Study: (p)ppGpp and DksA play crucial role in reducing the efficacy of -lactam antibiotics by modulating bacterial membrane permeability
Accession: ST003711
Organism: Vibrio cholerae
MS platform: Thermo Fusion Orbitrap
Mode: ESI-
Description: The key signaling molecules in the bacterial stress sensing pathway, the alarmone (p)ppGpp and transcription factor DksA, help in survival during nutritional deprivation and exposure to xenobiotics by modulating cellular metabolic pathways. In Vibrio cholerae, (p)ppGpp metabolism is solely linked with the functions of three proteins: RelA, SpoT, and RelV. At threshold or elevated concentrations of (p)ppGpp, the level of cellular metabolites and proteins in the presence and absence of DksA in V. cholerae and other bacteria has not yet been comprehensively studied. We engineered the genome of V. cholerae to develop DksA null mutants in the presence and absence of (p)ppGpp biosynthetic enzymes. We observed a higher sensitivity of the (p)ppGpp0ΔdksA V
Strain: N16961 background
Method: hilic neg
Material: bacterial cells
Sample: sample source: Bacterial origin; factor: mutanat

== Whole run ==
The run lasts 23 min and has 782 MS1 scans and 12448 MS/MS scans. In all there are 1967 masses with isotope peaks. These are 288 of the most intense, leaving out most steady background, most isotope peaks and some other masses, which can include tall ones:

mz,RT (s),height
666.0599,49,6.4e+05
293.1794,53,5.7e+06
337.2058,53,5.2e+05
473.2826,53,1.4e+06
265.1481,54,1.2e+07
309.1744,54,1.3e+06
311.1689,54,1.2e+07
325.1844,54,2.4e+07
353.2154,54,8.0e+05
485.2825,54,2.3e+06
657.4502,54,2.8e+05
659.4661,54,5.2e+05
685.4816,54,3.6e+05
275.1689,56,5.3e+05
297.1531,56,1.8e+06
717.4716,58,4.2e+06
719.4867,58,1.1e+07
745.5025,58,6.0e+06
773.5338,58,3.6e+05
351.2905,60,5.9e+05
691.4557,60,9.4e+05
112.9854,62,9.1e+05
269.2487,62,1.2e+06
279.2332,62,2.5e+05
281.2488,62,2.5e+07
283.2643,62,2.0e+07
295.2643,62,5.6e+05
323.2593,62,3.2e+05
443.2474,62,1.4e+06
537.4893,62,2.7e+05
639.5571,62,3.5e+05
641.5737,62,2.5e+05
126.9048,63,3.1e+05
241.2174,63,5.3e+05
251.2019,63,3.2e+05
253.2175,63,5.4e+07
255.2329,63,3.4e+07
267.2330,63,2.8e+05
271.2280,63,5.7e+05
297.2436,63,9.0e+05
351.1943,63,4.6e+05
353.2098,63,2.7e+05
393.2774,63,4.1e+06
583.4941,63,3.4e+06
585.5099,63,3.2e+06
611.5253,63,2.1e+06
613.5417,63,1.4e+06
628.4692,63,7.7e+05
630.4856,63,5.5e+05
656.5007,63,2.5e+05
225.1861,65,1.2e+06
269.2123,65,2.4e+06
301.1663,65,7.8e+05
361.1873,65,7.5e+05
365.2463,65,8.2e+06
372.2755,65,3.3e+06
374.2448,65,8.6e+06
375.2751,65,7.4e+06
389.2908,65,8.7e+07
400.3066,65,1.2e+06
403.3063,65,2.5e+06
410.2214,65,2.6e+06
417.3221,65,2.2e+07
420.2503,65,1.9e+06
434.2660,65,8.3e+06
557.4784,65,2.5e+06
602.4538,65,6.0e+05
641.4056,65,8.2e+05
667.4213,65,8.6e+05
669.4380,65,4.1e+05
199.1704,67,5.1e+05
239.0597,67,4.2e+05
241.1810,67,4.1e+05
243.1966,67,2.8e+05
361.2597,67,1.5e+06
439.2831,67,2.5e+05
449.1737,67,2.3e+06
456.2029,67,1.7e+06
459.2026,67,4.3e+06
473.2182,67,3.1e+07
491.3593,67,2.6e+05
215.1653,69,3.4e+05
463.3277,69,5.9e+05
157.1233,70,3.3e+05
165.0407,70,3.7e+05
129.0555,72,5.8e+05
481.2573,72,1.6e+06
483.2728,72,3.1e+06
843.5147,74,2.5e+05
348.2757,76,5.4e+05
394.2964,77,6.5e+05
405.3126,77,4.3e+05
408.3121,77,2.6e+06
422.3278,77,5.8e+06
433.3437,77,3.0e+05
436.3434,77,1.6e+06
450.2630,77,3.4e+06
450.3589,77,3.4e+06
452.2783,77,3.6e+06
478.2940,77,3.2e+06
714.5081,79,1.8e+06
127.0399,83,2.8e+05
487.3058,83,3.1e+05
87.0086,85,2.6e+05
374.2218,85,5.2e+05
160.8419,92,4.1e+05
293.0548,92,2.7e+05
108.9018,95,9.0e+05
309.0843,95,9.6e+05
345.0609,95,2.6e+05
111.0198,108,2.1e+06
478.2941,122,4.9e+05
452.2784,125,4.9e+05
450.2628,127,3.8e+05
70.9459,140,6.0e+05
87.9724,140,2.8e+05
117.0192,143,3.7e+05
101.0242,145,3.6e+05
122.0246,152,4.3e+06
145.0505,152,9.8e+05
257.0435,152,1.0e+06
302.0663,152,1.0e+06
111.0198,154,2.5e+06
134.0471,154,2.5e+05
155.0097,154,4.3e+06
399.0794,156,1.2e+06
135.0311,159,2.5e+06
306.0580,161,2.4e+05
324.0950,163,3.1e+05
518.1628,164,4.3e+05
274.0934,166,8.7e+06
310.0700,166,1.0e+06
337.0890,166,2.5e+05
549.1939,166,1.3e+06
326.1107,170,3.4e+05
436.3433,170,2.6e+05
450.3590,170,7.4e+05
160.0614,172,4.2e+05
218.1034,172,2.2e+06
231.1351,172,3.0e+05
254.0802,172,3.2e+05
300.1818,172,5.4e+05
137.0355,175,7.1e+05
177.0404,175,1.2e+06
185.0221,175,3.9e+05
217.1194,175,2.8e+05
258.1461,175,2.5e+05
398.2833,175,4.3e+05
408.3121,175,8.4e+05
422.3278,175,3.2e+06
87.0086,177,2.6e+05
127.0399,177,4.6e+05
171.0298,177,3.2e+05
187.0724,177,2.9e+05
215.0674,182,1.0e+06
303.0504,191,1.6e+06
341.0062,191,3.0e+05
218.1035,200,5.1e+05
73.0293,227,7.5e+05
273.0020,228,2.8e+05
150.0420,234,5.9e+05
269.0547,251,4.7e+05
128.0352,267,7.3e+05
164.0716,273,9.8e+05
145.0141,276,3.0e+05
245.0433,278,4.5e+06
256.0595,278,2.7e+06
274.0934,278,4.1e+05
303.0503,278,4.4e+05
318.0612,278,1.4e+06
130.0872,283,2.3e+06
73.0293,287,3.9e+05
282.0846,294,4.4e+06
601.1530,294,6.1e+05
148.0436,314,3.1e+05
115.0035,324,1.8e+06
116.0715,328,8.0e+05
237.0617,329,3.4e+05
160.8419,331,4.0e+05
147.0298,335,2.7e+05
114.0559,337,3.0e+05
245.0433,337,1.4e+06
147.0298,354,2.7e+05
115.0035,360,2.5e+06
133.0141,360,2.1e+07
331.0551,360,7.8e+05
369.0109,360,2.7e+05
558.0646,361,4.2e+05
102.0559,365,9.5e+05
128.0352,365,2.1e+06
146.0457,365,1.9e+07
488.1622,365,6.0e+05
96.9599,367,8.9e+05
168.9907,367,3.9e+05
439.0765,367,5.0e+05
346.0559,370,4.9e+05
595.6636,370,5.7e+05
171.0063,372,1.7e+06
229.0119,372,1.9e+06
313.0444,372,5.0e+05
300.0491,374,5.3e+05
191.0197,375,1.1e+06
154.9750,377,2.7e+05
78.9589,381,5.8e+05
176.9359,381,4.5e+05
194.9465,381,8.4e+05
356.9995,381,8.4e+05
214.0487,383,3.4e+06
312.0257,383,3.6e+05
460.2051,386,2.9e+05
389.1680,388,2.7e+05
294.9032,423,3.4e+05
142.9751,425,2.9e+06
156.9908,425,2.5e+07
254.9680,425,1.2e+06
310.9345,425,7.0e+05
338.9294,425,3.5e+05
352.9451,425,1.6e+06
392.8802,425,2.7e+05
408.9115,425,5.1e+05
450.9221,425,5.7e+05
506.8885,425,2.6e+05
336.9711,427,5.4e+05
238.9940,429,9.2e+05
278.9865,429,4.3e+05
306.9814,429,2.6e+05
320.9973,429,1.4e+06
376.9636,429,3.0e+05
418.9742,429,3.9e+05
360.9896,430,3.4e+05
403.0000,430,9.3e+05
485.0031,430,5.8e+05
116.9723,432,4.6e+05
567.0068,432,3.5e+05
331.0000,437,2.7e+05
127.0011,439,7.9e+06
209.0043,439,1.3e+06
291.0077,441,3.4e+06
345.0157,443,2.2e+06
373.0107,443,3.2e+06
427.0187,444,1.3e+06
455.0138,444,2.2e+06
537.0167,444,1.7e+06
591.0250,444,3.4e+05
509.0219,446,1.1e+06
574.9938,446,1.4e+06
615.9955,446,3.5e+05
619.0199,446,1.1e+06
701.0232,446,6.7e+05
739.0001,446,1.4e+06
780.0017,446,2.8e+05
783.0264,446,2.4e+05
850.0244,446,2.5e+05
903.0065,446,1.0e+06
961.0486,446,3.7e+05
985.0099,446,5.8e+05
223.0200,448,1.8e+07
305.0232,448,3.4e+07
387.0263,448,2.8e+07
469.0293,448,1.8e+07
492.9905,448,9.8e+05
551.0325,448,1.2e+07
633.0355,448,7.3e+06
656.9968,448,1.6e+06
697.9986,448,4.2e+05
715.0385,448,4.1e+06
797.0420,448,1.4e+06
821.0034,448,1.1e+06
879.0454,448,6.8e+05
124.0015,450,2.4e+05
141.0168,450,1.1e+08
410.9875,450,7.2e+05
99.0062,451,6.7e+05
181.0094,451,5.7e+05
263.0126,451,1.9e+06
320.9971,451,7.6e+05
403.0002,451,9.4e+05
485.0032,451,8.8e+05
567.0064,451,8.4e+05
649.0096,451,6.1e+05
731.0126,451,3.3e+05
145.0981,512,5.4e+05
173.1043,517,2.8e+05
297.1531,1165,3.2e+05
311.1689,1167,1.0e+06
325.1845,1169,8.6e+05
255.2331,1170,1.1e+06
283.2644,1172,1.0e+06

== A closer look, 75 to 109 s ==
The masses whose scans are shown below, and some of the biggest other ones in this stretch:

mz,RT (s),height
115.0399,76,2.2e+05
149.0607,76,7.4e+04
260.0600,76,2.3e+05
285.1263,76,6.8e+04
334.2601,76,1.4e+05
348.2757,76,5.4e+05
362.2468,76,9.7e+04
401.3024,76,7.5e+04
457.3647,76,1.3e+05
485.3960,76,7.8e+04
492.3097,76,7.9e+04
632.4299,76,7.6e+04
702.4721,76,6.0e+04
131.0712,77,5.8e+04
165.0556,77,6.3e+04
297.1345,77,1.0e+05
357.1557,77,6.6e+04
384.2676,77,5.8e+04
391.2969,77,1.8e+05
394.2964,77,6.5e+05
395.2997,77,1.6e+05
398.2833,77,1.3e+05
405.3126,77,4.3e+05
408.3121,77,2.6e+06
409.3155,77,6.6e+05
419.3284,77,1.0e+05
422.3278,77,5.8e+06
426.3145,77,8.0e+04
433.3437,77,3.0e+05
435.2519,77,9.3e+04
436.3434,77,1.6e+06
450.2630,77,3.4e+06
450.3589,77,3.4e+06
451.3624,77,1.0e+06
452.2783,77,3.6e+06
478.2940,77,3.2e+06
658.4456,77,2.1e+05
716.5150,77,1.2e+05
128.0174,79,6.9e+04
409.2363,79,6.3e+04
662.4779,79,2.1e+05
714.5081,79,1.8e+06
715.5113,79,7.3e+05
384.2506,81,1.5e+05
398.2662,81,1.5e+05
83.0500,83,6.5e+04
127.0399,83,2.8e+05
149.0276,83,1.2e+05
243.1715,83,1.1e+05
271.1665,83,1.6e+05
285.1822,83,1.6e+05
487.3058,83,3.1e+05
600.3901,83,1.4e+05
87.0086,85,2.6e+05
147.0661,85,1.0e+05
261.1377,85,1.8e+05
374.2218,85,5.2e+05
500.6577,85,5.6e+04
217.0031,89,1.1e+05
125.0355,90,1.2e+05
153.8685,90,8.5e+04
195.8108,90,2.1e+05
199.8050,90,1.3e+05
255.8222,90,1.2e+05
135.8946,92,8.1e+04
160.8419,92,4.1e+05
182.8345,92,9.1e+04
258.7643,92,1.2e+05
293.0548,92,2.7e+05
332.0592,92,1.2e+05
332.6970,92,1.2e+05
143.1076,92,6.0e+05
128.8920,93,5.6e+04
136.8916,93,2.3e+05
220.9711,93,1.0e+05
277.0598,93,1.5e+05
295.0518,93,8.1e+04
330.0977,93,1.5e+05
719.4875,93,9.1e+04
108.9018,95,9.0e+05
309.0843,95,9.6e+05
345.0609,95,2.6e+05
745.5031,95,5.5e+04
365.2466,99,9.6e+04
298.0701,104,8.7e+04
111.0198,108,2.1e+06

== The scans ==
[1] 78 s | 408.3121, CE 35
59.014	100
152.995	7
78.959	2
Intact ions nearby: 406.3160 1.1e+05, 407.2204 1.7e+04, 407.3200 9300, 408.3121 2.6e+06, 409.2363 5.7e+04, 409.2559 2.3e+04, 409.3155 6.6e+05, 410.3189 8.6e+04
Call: Ion formula probably C24H42NO4-.
Peak assignments: 59.014 C2H3O2-

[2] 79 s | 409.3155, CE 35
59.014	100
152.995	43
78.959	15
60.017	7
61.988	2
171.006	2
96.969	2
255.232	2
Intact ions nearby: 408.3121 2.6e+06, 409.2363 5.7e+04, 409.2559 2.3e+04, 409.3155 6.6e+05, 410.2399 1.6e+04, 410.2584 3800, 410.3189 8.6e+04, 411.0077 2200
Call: Ion formula probably C24H42NO4-. The selected precursor is its M+1 isotope peak.

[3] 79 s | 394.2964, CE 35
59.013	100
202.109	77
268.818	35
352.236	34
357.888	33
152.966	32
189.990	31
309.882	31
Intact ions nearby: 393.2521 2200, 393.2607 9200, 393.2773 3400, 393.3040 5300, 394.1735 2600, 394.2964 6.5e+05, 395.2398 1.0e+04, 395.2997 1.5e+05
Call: Comes out with scan 1, and together they fit one molecule, C22H39NO2, as [M+CH3COO]- there and [M+HCOO]- here. That would make the ion C23H40NO4-.

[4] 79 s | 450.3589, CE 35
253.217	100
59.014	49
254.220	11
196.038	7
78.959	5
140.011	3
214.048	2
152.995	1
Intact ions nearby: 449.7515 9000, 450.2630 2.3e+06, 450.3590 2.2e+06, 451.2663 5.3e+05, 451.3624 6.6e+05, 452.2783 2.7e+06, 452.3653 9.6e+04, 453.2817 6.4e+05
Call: Ion formula C27H48NO4-; adduct and structure open. A better scan would help confirm this. The spectrum may be mixed.
Peak assignments: 253.217 C16H29O2-; 59.014 C2H3O2-

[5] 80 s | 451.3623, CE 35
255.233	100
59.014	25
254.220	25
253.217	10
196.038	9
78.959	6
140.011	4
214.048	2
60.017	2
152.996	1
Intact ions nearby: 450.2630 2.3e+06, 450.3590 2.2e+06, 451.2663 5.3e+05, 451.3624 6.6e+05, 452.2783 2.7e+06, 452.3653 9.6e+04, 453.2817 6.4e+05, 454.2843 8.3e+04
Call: Ion formula C27H48NO4-; adduct and structure open. The selected precursor is its M+1 isotope peak.

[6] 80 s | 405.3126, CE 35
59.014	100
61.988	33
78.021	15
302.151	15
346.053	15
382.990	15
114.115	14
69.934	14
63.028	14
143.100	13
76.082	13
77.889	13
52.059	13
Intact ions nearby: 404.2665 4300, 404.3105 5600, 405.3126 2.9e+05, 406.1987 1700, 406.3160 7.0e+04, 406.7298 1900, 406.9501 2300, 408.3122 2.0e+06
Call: Ranked ion formulas (unconfirmed): C24H41N2O3-, score 0.48.

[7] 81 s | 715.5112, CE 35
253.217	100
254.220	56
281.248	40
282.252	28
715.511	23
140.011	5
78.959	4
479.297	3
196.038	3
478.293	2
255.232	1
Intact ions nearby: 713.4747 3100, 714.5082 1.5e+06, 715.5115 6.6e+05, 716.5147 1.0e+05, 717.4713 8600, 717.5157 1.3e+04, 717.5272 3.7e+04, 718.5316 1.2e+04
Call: [M-H]- of PE 34:2, C39H74NO8P. The selected precursor is its M+1 isotope peak.

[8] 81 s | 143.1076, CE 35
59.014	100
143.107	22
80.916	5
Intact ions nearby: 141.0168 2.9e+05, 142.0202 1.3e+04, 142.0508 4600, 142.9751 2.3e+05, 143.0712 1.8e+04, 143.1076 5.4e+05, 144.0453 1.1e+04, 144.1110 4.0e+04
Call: Ion C8H15O2-, likely [M-H]- of C8H16O2; structure open.
Possible structures for C8H16O2 [M-H]- (probability): octanoate, CCCCCCCC(=O)O 27%; Hexyl acetate, CCCCCCOC(C)=O 6%; other 67%
Peak assignments: 143.107 C8H15O2- precursor; 59.014 C2H3O2- loss of C6H12

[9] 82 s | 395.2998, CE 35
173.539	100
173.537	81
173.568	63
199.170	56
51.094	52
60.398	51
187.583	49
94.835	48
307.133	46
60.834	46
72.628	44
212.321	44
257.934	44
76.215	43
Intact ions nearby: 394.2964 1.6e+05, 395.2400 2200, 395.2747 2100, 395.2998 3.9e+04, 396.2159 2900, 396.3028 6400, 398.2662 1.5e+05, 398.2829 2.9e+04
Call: Ion formula probably C23H40NO4-. The selected precursor is its M+1 isotope peak.

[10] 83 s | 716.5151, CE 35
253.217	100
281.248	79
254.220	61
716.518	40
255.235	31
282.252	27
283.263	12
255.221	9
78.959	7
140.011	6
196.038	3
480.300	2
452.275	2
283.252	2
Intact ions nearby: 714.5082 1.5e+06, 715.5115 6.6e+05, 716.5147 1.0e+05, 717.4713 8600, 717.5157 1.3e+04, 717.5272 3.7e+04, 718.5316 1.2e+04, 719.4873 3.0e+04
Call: Probably PE 34:2, C39H74NO8P, as [M-H]-. The selected precursor is its M+2 isotope peak.

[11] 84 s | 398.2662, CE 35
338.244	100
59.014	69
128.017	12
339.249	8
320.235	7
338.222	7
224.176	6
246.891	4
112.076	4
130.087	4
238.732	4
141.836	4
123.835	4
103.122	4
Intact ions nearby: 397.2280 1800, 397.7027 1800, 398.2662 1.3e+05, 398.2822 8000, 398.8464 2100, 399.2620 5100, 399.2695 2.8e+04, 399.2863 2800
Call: Ion formula probably C20H36N3O5-.
Peak assignments: 338.244 C18H32N3O3- loss of C2H4O2; 224.176 C12H22N3O-; 130.087 C6H12NO2-; 112.076 C6H10NO-; 59.014 C2H3O2-

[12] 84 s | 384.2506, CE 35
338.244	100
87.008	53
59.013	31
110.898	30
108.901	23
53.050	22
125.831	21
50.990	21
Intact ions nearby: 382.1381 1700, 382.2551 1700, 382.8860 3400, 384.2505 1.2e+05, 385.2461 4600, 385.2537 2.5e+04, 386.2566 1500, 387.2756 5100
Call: Ion formula C19H34N3O5-; adduct and structure open. A better scan would help confirm this.
Peak assignments: 338.244 C18H32N3O3- loss of CH2O2; 87.008 C3H3O3-; 59.013 C2H3O2-

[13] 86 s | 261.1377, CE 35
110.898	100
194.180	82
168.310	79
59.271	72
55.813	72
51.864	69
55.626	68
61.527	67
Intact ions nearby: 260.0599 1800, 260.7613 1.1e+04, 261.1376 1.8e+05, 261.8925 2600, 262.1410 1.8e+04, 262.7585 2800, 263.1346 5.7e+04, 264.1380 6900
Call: Ion formula probably C12H22ClN2O2-. Another ion of the same compound would help confirm this. Some main peaks are unassigned, so the spectrum may be mixed.

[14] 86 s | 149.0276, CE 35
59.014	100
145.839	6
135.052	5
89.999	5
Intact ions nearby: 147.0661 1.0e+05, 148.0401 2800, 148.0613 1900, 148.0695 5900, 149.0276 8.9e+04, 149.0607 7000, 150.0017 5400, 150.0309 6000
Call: Ion C5H9O3S-, likely [M-H]- of C5H10O3S; structure open.
Peak assignments: 59.014 C2H3O2- loss of C3H6OS

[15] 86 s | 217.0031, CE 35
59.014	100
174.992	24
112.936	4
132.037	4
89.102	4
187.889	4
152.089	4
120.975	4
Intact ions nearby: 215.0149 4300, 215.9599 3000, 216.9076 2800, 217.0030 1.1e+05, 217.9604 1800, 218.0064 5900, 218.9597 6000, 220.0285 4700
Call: Ranked ion formulas (unconfirmed): C4H11O6P2-, score 0.28; C5H5N4O4S-, score 0.11. Neutral losses: C2H2O to 174.992.

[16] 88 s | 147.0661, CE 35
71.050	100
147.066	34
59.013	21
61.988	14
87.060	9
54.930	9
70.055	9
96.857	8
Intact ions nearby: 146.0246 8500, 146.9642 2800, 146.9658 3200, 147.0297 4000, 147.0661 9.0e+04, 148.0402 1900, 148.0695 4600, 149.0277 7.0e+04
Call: Ion formula C6H11O4-; adduct and structure open. A better scan would help confirm this.
Peak assignments: 147.066 C6H11O4- precursor; 71.050 C4H7O- loss of C2H4O3; 59.013 C2H3O2- loss of C4H8O2

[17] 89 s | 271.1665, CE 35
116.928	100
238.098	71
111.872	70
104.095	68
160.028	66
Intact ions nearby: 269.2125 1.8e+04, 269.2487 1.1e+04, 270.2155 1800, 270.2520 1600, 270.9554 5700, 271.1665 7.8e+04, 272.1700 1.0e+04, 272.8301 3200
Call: Ion formula C13H23N2O4-; adduct and structure open. A better scan would help confirm this. Some main peaks are unassigned, so the spectrum may be mixed.

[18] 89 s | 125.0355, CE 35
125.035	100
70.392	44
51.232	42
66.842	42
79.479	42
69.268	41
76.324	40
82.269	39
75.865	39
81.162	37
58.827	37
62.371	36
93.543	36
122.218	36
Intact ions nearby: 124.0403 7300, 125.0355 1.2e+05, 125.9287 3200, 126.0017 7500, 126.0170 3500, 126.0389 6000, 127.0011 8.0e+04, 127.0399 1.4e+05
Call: Ion formula probably C5H5N2O2-. A better scan would help confirm this. Some main peaks are unassigned, so the spectrum may be mixed.

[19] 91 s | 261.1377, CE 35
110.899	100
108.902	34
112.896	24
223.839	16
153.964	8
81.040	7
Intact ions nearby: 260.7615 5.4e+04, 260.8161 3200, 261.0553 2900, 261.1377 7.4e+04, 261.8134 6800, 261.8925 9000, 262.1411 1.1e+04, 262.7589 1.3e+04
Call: Ion formula probably C12H22ClN2O2-. Another ion of the same compound would help confirm this. Some main peaks are unassigned, so the spectrum may be mixed.

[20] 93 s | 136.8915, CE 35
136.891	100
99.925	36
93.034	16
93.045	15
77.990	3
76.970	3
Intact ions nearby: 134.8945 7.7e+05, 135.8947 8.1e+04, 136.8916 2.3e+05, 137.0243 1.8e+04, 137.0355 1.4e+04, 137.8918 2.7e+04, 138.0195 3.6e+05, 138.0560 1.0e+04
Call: Reads as inorganic or metal-containing ion. A better scan would help confirm this.

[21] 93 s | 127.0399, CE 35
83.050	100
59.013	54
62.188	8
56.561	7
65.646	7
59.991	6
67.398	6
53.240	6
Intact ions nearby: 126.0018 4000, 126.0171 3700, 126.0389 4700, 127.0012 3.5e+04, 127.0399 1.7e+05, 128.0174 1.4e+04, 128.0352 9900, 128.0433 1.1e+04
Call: Ion formula C6H7O3-; adduct and structure open.
Peak assignments: 83.050 C5H7O- loss of CO2; 59.013 C2H3O2- loss of C4H4O

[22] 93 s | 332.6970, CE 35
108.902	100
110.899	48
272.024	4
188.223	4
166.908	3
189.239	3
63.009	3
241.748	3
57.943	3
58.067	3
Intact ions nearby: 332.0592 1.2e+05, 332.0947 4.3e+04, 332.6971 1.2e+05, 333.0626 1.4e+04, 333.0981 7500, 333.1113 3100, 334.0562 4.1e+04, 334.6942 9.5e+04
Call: Reads as inorganic or metal-containing ion. The spectrum may be mixed.

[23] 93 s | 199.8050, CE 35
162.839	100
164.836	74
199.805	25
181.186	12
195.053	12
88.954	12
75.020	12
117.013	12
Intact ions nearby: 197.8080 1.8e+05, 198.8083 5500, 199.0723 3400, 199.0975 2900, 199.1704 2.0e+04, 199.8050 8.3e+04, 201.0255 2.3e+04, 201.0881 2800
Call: Reads as inorganic or metal-containing ion.

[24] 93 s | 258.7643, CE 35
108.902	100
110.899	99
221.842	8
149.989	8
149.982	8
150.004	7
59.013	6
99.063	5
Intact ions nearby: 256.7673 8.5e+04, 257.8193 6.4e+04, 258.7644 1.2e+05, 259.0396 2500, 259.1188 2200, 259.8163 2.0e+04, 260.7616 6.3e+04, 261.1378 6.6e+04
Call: Reads as inorganic or metal-containing ion.

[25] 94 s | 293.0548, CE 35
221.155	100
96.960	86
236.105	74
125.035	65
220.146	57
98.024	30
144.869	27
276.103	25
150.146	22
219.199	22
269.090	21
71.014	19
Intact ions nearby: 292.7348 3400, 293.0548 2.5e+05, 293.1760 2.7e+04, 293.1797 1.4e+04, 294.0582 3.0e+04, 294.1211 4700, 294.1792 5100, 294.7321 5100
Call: Ion formula probably C10H14ClN2O6-. A better scan would help confirm this. Some main peaks are unassigned, so the spectrum may be mixed.

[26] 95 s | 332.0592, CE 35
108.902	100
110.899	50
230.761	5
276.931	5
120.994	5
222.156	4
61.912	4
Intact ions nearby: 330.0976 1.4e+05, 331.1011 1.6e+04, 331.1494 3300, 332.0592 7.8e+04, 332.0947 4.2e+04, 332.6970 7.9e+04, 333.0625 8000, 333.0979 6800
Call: Reads as inorganic or metal-containing ion. The spectrum may be mixed.

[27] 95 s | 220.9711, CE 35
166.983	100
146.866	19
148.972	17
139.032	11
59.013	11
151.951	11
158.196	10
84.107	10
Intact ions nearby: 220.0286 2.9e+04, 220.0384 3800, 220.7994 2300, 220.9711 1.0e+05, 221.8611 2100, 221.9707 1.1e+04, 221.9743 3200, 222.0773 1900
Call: Reads as inorganic or metal-containing ion.

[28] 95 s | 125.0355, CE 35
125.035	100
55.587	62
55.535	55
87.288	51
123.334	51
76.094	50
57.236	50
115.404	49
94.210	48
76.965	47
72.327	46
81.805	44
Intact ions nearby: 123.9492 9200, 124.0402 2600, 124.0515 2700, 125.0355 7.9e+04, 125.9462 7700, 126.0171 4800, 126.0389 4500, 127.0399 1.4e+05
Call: Elutes with scan 25, whose fragments include this mass, so it may be a piece broken off in the ion source. Without that clue: Ion formula probably C5H5N2O2-. A better scan would help confirm this. Some main peaks are unassigned, so the spectrum may be mixed.

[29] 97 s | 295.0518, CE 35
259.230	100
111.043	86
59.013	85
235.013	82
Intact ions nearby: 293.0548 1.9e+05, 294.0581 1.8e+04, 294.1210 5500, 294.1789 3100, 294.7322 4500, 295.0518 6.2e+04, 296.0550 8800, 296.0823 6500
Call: Ion formula probably C10H14ClN2O6-. The selected precursor is its M+2 isotope peak.

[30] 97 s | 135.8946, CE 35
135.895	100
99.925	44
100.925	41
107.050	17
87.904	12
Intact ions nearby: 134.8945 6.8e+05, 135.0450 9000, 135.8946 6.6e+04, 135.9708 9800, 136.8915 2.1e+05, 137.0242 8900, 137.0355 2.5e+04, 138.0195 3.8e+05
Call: Reads as inorganic or metal-containing ion.

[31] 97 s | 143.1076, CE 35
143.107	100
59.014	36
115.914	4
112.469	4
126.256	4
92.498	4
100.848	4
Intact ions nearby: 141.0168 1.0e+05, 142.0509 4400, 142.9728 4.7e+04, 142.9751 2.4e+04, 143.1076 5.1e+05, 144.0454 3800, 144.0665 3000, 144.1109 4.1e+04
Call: Ion C8H15O2-, likely [M-H]- of C8H16O2; structure open. A better scan would help confirm this.
Possible structures for C8H16O2 [M-H]- (probability): Hexyl acetate, CCCCCCOC(C)=O 22%; other 78%
Peak assignments: 143.107 C8H15O2- precursor; 59.014 C2H3O2- loss of C6H12

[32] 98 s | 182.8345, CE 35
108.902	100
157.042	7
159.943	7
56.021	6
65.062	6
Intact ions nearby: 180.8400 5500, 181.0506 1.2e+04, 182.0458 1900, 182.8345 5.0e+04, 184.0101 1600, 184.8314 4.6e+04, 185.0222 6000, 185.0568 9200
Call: Reads as inorganic or metal-containing ion.

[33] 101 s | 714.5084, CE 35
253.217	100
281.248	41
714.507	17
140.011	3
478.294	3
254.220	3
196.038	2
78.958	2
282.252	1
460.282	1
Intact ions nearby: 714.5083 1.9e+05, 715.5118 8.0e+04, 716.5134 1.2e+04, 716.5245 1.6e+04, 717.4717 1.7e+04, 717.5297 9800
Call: [M-H]- of PE 16:1_18:1, C39H74NO8P (rule-based lipid annotation).
Peak assignments: 714.507 C39H73NO8P- precursor; 281.248 C18H33O2-; 253.217 C16H29O2-

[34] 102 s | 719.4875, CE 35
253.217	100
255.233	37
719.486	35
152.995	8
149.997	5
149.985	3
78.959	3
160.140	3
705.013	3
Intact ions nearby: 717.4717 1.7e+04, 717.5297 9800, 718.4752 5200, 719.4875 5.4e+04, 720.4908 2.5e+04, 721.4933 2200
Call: Level 3: PG 16:0_16:1 | C38H73O10P | [M-H]-. Chain lengths come from the fragments; sn-positions and double-bond positions are open.
Peak assignments: 719.486 C38H72O10P- precursor; 255.233 C16H31O2-; 253.217 C16H29O2-; 152.995 C3H6O5P-

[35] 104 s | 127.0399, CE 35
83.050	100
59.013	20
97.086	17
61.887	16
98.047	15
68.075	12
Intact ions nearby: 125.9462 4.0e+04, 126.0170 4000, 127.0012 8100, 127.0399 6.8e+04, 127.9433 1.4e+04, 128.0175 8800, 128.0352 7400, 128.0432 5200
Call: Ion formula C6H7O3-; adduct and structure open.
Peak assignments: 83.050 C5H7O- loss of CO2; 59.013 C2H3O2- loss of C4H4O

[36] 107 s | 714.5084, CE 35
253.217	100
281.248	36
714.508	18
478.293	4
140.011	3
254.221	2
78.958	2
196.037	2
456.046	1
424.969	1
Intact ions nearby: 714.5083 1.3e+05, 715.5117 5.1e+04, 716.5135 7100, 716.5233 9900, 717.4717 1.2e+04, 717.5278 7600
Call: Level 3: PE 16:1_18:1 | C39H74NO8P | [M-H]-.
Peak assignments: 714.508 C39H73NO8P- precursor; 478.293 C23H45NO7P-; 281.248 C18H33O2-; 253.217 C16H29O2-

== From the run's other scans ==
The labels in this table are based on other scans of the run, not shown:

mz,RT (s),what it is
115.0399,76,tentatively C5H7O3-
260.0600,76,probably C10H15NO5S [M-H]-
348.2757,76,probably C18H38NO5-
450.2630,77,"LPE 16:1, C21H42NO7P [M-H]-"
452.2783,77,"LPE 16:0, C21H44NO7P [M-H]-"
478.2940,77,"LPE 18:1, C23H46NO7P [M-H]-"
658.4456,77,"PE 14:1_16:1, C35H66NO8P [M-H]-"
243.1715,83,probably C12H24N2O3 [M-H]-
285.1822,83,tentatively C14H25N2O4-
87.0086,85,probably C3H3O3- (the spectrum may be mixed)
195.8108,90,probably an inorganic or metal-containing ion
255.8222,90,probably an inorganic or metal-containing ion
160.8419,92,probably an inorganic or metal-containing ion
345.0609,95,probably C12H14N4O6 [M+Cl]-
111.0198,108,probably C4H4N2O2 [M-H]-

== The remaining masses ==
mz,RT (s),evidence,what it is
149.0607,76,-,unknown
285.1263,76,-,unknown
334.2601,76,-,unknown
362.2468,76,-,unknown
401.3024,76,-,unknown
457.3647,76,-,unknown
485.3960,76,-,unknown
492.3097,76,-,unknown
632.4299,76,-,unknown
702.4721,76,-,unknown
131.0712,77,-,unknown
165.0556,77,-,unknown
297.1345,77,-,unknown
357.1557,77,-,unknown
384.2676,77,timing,probably [M+Cl]- of the molecule that gives 408.3121 (tentatively C22H39NO2)
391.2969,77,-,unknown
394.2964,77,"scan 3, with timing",probably [M+HCOO]- of the molecule that gives 408.3121 (tentatively C22H39NO2)
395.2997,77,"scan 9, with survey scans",probably an isotope peak of 394.2964
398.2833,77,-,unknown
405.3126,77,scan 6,unknown
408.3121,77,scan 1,"tentatively C24H42NO4-, which with 394.2964 and 384.2676 fits [M+CH3COO]- of C22H39NO2"
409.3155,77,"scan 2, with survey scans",probably an isotope peak of 408.3121
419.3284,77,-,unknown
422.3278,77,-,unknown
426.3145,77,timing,probably [M+Cl]- of the molecule that gives 450.3589 (C25H45NO2)
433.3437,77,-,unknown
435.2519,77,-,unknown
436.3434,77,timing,probably [M+HCOO]- of the molecule that gives 450.3589 (C25H45NO2)
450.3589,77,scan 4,"probably C27H48NO4- (the spectrum may be mixed), which with 436.3434 and 426.3145 fits [M+CH3COO]- of C25H45NO2"
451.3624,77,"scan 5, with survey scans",probably an isotope peak of 450.3589
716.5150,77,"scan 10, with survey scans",probably an isotope peak of 714.5081
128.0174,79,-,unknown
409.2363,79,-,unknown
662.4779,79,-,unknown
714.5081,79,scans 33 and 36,"PE 16:1_18:1, C39H74NO8P [M-H]-"
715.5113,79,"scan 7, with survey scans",probably an isotope peak of 714.5081
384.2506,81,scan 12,probably C19H34N3O5-
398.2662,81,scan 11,tentatively C20H36N3O5-
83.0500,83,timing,probably an in-source fragment of the molecule that gives 127.0399 (C6H7O3-)
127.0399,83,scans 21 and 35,C6H7O3-
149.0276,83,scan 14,probably C5H10O3S [M-H]-
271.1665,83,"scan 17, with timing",probably [M+HCOO]- of the molecule that gives 285.1822 (tentatively C12H22N2O2)
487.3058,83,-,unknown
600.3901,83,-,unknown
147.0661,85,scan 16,probably C6H11O4-
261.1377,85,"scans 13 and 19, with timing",probably [M+Cl]- of the molecule that gives 285.1822 (tentatively C12H22N2O2)
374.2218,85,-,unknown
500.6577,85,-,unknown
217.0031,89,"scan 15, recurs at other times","unknown (perhaps background, or a peak's tail)"
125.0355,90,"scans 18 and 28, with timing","C5H5N2O2-, probably an in-source fragment of the molecule that gives 293.0548 (tentatively C10H14ClN2O6-)"
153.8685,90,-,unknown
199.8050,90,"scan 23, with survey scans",probably an isotope peak of 197.8079
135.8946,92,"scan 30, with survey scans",probably an isotope peak of 134.8945
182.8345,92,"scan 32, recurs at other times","probably an inorganic or metal-containing ion (perhaps background, or a peak's tail)"
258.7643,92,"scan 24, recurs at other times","probably an inorganic or metal-containing ion (perhaps background, or a peak's tail)"
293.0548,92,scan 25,tentatively C10H14ClN2O6- (the spectrum may be mixed)
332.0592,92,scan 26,probably an inorganic or metal-containing ion
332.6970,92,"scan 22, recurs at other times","probably an inorganic or metal-containing ion (perhaps background, or a peak's tail)"
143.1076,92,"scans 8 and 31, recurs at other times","probably C8H16O2 [M-H]- (perhaps background, or a peak's tail)"
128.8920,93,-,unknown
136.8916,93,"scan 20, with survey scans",probably an isotope peak of 134.8945
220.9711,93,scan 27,probably an inorganic or metal-containing ion
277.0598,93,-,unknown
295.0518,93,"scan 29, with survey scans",probably an isotope peak of 293.0548
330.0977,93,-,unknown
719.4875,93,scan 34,"PG 16:0_16:1 or its isomer BMP, C38H73O10P [M-H]-"
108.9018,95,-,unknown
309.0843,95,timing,probably [M-H]- of the molecule that gives 345.0609 (C12H14N4O6)
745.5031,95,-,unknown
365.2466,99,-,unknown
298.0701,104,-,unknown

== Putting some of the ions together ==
- At 77 s, 3 masses probably come from one molecule, C25H45NO2: 450.3589 [M+CH3COO]-, 436.3434 [M+HCOO]- and 426.3145 [M+Cl]-.
- At 77 s, 3 masses probably come from one molecule, C22H39NO2: 408.3121 [M+CH3COO]-, 394.2964 [M+HCOO]- and 384.2676 [M+Cl]-.
- At 83 s, 3 masses probably come from one molecule, C12H22N2O2: 285.1822 [M+CH3COO]-, 271.1665 [M+HCOO]- and 261.1377 [M+Cl]-.
- At 95 s, 2 masses probably come from one molecule, C12H14N4O6: 345.0609 [M+Cl]- and 309.0843 [M-H]-.